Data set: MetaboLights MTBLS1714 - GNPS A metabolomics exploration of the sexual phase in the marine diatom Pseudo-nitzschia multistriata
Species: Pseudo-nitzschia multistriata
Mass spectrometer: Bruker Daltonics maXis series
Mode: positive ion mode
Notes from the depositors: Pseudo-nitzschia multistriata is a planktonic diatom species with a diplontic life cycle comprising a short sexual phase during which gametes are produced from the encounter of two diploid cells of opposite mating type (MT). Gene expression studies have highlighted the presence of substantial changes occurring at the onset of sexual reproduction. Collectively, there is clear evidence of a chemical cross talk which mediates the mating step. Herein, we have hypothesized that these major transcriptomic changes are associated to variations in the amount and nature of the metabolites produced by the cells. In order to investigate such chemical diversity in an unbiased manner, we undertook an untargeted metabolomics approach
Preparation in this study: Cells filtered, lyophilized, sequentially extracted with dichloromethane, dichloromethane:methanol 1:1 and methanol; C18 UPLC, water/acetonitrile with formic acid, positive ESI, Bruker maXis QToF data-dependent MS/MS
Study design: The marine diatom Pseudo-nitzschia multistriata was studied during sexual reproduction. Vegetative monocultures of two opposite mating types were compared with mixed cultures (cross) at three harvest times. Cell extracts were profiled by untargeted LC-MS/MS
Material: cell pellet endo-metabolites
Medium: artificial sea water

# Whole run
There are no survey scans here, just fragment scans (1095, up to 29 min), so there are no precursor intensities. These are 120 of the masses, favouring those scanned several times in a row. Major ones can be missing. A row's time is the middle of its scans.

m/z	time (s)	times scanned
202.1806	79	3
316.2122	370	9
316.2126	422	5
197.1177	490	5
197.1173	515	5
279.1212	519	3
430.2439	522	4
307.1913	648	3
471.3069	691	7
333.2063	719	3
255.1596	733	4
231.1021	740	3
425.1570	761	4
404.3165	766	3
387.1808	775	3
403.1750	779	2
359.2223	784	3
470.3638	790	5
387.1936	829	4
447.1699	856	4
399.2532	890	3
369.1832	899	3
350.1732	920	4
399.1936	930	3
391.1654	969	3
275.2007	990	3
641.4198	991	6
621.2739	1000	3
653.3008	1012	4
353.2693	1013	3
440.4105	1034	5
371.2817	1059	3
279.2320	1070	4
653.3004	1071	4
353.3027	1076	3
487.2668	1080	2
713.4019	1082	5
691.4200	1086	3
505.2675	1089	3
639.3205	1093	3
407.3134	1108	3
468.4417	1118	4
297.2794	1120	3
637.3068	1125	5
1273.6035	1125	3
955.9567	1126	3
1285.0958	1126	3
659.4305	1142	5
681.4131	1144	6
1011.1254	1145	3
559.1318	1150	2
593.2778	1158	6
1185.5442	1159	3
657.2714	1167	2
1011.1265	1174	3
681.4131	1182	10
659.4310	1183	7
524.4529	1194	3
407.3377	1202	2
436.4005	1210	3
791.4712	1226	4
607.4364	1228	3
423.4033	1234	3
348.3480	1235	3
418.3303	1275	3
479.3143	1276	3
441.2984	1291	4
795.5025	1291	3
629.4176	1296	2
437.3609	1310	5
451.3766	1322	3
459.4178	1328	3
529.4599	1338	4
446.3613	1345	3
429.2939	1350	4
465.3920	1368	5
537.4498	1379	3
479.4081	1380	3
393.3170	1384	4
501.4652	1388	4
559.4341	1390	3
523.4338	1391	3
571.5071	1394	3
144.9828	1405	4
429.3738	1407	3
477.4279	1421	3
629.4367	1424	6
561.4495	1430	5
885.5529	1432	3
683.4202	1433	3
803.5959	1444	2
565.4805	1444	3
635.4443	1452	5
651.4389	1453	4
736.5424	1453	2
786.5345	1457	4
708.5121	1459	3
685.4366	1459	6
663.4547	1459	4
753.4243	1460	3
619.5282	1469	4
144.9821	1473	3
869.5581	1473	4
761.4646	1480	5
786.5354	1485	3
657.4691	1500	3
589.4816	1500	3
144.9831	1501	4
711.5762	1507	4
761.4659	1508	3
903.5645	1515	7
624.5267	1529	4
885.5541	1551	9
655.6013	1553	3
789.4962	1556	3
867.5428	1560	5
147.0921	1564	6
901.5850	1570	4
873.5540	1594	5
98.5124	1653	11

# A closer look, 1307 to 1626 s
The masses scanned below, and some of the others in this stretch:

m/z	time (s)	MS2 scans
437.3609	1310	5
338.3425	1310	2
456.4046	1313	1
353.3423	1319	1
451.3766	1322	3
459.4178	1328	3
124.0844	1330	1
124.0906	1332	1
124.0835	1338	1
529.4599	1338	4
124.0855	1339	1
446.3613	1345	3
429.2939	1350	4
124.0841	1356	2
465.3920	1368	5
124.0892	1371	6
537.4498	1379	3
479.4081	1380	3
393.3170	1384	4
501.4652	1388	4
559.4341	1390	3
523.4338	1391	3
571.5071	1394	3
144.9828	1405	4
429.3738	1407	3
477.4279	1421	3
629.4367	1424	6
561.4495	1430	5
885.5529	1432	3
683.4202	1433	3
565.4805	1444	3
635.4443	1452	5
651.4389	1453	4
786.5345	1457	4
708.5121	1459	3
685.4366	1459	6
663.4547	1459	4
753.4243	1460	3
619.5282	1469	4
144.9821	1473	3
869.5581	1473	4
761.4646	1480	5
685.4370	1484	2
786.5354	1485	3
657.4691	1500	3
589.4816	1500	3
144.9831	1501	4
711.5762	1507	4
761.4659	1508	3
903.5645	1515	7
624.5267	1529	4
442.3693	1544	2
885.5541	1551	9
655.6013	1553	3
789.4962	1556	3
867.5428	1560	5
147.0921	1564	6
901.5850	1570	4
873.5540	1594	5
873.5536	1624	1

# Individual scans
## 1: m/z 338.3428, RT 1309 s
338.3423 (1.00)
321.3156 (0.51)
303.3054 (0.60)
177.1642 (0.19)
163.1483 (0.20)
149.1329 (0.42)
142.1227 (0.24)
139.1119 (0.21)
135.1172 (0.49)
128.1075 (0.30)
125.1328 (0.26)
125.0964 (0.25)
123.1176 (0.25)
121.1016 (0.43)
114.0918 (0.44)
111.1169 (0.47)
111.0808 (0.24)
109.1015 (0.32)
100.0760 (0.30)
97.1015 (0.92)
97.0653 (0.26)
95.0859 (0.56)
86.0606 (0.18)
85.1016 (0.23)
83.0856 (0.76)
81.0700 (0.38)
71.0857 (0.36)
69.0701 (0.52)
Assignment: Ion C22H44NO+, likely [M+H]+ of C22H43NO; structure open. Estimated probability 0.97. Likely class: Fatty Acyls.
Assigned peaks: 69.0701 = C5H9+; 71.0857 = C5H11+; 81.0700 = C6H9+; 83.0856 = C6H11+; 85.1016 = C6H13+; 86.0606 = C4H8NO+; 95.0859 = C7H11+; 97.0653 = C6H9O+; 97.1015 = C7H13+; 100.0760 = C5H10NO+; 109.1015 = C8H13+; 111.0808 = C7H11O+; 111.1169 = C8H15+; 114.0918 = C6H12NO+; 121.1016 = C9H13+; 123.1176 = C9H15+; 125.0964 = C8H13O+; 125.1328 = C9H17+; 128.1075 = C7H14NO+; 135.1172 = C10H15+; 139.1119 = C9H15O+; 142.1227 = C8H16NO+; 149.1329 = C11H17+; 163.1483 = C12H19+; 177.1642 = C13H21+; 303.3054 = C22H39+; 321.3156 = C22H41O+; 338.3423 = C22H44NO+ precursor

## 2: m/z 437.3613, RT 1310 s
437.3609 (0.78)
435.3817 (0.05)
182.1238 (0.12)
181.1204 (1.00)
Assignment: Ion C25H50NaO4+, likely [M+Na]+ of C25H50O4; structure open. Estimated probability 0.76.
Assigned peaks: 181.1204 = C9H18NaO2+; 437.3609 = C25H50NaO4+ precursor

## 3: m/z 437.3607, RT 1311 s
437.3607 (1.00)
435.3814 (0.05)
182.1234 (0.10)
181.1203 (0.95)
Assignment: Ion C25H50NaO4+, likely [M+Na]+ of C25H50O4; structure open. Estimated probability 0.76.
Assigned peaks: 181.1203 = C9H18NaO2+; 437.3607 = C25H50NaO4+ precursor

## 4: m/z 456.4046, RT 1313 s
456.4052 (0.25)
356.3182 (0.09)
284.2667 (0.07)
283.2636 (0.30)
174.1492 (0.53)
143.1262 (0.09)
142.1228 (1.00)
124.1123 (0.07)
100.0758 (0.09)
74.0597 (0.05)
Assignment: Ion formula probably C27H54NO4+. Estimated probability 0.62.
Assigned peaks: 74.0597 = C3H8NO+; 100.0758 = C5H10NO+; 124.1123 = C8H14N+; 142.1228 = C8H16NO+; 174.1492 = C9H20NO2+; 283.2636 = C18H35O2+; 356.3182 = C21H42NO3+; 456.4052 = C27H54NO4+ precursor

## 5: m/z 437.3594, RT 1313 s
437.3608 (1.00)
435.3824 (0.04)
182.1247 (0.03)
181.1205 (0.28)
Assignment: Ion C25H50NaO4+, likely [M+Na]+ of C25H50O4; structure open. Estimated probability 0.76.
Assigned peaks: 181.1205 = C9H18NaO2+; 437.3608 = C25H50NaO4+ precursor

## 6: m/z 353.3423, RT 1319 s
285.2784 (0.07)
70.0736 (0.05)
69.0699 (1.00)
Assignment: The ion is C23H45O2+. Estimated probability 0.98.
Assigned peaks: 69.0699 = C5H9+; 285.2784 = C18H37O2+

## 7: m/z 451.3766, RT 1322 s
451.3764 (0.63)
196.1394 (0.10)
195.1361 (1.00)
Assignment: Ion formula probably C26H52NaO4+. Estimated probability 0.53.
Assigned peaks: 195.1361 = C10H20NaO2+; 451.3764 = C26H52NaO4+ precursor

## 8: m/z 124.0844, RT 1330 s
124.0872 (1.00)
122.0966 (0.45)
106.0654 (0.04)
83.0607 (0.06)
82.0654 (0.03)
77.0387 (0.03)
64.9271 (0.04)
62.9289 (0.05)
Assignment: No confident match or formula.

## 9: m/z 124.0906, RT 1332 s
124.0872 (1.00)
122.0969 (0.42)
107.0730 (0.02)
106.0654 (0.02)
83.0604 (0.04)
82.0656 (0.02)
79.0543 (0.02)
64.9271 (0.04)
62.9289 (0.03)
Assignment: Unknown.

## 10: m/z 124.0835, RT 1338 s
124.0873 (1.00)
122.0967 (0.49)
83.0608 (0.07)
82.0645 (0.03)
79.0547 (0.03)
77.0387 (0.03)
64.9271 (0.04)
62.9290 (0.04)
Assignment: No confident match or formula.

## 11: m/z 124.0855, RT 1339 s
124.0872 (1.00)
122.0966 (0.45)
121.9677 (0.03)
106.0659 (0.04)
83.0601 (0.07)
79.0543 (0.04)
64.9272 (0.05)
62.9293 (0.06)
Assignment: By mass alone: 83.0601 C4H7N2+, 79.0543 C6H7+.

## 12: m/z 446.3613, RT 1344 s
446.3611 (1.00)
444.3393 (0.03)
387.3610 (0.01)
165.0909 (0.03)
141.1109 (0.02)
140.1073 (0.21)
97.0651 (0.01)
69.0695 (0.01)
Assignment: Ranked ion formulas (unconfirmed): C28H48NO3+, score 0.40. By mass alone: 69.0695 C5H9+.

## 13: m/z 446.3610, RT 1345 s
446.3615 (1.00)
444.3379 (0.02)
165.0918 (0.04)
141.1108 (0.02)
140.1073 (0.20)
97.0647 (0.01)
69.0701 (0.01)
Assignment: Ranked ion formulas (unconfirmed): C28H48NO3+, score 0.25. By mass alone: 69.0701 C5H9+.

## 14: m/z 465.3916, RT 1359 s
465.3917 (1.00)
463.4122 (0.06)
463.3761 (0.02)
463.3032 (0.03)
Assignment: Ion formula probably C27H54NaO4+. A better scan would help confirm this.

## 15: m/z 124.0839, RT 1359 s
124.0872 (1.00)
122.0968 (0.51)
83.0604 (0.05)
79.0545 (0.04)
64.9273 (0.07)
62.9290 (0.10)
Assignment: No annotation.

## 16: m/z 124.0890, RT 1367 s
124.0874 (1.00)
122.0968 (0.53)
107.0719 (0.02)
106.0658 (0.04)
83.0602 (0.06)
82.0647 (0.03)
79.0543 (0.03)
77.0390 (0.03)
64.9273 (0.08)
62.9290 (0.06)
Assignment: By mass alone: 79.0543 C6H7+.

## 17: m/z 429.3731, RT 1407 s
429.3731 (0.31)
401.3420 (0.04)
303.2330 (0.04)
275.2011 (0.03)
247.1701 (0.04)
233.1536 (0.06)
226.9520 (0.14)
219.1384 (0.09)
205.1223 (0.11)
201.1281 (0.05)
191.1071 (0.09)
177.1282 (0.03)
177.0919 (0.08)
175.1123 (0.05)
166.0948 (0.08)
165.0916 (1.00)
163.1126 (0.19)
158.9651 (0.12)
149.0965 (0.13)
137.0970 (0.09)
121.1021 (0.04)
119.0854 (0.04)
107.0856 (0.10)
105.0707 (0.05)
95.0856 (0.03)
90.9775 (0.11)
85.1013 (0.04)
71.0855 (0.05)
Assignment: Ion formula probably C29H49O2+. Estimated probability 0.60.
Assigned peaks: 71.0855 = C5H11+; 85.1013 = C6H13+; 105.0707 = C8H9+; 107.0856 = C8H11+; 137.0970 = C9H13O+; 149.0965 = C10H13O+; 163.1126 = C11H15O+; 165.0916 = C10H13O2+; 175.1123 = C12H15O+; 177.0919 = C11H13O2+; 191.1071 = C12H15O2+; 201.1281 = C14H17O+; 205.1223 = C13H17O2+; 219.1384 = C14H19O2+; 233.1536 = C15H21O2+; 247.1701 = C16H23O2+; 303.2330 = C20H31O2+; 401.3420 = C27H45O2+; 429.3731 = C29H49O2+ precursor

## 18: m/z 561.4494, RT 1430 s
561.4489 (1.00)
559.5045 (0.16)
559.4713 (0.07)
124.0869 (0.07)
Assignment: Ion formula probably C33H62NaO5+. A better scan would help confirm this.

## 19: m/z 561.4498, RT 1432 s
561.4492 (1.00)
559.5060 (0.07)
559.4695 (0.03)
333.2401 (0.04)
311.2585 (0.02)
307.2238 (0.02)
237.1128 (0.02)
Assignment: Ion formula probably C33H62NaO5+. A better scan would help confirm this.

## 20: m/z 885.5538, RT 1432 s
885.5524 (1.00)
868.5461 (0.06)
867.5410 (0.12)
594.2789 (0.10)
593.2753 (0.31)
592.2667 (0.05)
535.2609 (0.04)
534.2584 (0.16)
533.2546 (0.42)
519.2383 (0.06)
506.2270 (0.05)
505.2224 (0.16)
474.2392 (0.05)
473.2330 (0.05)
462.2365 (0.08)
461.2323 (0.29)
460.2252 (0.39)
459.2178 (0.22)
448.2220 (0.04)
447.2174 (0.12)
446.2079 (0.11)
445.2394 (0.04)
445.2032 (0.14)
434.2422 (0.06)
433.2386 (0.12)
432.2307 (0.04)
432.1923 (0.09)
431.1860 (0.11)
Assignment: Ion C55H73N4O6+, likely [M+H]+ of C55H72N4O6; structure open. Estimated probability 0.82. Likely class: Tetrapyrroles and derivatives.
Assigned peaks: 432.1923 = C25H26N3O4+; 446.2079 = C26H28N3O4+; 460.2252 = C27H30N3O4+; 474.2392 = C28H32N3O4+; 519.2383 = C32H31N4O3+; 533.2546 = C33H33N4O3+; 592.2667 = C35H36N4O5+•; 593.2753 = C35H37N4O5+; 867.5410 = C55H71N4O5+; 885.5524 = C55H73N4O6+ precursor

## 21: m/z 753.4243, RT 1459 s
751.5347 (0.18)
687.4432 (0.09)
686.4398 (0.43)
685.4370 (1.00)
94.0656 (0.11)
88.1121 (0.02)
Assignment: Ranked ion formulas (unconfirmed): C45H61N4O2S2+, score 0.19. By mass alone: 94.0656 C6H8N+.

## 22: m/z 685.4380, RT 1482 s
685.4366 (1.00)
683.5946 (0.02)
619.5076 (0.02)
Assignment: Ion formula probably C42H63NaO4P+. This ion alone may not settle the call.

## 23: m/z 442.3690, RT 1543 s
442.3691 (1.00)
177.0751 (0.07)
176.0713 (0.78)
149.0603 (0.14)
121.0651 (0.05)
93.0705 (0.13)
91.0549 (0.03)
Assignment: Level 4: C29H47NO2 | [M+H]+.
Assigned peaks: 91.0549 = C7H7+; 93.0705 = C7H9+; 121.0651 = C8H9O+; 149.0603 = C9H9O2+; 176.0713 = C10H10NO2+; 442.3691 = C29H48NO2+ precursor

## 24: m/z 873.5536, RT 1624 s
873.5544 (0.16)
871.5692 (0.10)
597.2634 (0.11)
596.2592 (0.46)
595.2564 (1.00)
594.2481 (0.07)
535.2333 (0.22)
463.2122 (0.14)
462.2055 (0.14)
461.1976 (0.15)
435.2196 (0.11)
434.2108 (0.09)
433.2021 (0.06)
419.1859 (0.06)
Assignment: Ion formula probably C54H73N4O6+. Estimated probability 0.69. Likely class: Tetrapyrroles and derivatives.
Assigned peaks: 535.2333 = C32H31N4O4+; 595.2564 = C34H35N4O6+; 873.5544 = C54H73N4O6+ precursor
Ranked candidates for C54H72N4O6 [M+H]+: CCC1=C(C)C2=NC1=CC1=NC3=C(C4=NC(=CC5=NC(=C2)C(C)=C5C)C(C)C4CCC(=O)OCC=C(C)CCCC(C)CCCC(C)CCCC(C)C)C(O)(C(=O)OC)C(=O)C3=C1C: 0.24; CCC1=C(C)c2cc3[nH]c(cc4nc(c5c6[nH]c(cc1n2)c(C)c6C(=O)C5C(=O)OC)C(CCC(=O)OCC=C(C)CCCC(C)CCCC(C)CCCC(C)C)C4C)c(C)c3C=O: 0.23; C=CC1=C(C)C2=NC1=CC1=NC(=CC3=C(C)C4=C(O)C(O)(C(=O)OC)C(=C5NC(=C2)CC5CCC(=O)OCC=C(C)CCCC(C)CCCC(C)CCCC(C)C)C4=N3)C(CC)=C1C: 0.07; none of these: 0.46

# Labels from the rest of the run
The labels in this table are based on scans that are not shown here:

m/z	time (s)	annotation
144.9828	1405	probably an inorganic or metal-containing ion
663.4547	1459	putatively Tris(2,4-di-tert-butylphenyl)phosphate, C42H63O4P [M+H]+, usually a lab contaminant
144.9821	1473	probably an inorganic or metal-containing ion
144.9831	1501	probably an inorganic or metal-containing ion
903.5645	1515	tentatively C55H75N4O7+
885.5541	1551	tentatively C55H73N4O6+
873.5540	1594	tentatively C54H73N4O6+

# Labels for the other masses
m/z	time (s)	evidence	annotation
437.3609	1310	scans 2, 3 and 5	probably C25H50O4 [M+Na]+
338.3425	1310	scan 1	probably C22H43NO [M+H]+
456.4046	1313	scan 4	tentatively C27H54NO4+
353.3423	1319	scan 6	C23H45O2+
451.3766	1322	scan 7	tentatively C26H52NaO4+
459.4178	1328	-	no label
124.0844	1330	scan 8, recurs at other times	no label (perhaps background, or a peak's tail)
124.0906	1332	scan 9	no label
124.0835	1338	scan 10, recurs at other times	no label (perhaps background, or a peak's tail)
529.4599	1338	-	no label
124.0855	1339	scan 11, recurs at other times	no label (perhaps background, or a peak's tail)
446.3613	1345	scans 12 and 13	no label
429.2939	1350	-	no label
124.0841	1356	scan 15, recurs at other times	no label (perhaps background, or a peak's tail)
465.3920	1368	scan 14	tentatively C27H54NaO4+
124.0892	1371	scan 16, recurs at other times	no label (perhaps background, or a peak's tail)
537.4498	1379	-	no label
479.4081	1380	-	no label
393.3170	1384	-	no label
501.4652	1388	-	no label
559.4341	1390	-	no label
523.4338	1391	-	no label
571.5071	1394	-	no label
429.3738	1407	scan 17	tentatively C29H49O2+
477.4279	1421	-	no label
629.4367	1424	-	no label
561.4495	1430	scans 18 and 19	tentatively C33H62NaO5+
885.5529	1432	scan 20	probably C55H72N4O6 [M+H]+
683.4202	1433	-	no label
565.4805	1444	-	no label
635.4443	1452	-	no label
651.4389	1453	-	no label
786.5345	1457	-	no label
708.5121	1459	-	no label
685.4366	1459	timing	probably [M+Na]+ of the molecule that gives 663.4547 (putatively Tris(2,4-di-tert-butylphenyl)phosphate), usually a lab contaminant
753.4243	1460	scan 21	no label
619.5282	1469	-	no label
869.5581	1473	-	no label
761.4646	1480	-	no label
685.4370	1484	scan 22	tentatively C42H63NaO4P+
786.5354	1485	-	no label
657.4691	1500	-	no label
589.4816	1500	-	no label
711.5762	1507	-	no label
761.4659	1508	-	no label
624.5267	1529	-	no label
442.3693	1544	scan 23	probably C29H47NO2 [M+H]+
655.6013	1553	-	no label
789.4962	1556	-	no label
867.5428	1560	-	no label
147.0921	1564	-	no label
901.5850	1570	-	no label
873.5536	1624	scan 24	tentatively C54H73N4O6+

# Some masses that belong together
- At 1459 s, 2 masses probably come from one molecule, putatively Tris(2,4-di-tert-butylphenyl)phosphate (C42H63O4P), usually a lab contaminant: 663.4547 [M+H]+ and 685.4366 [M+Na]+.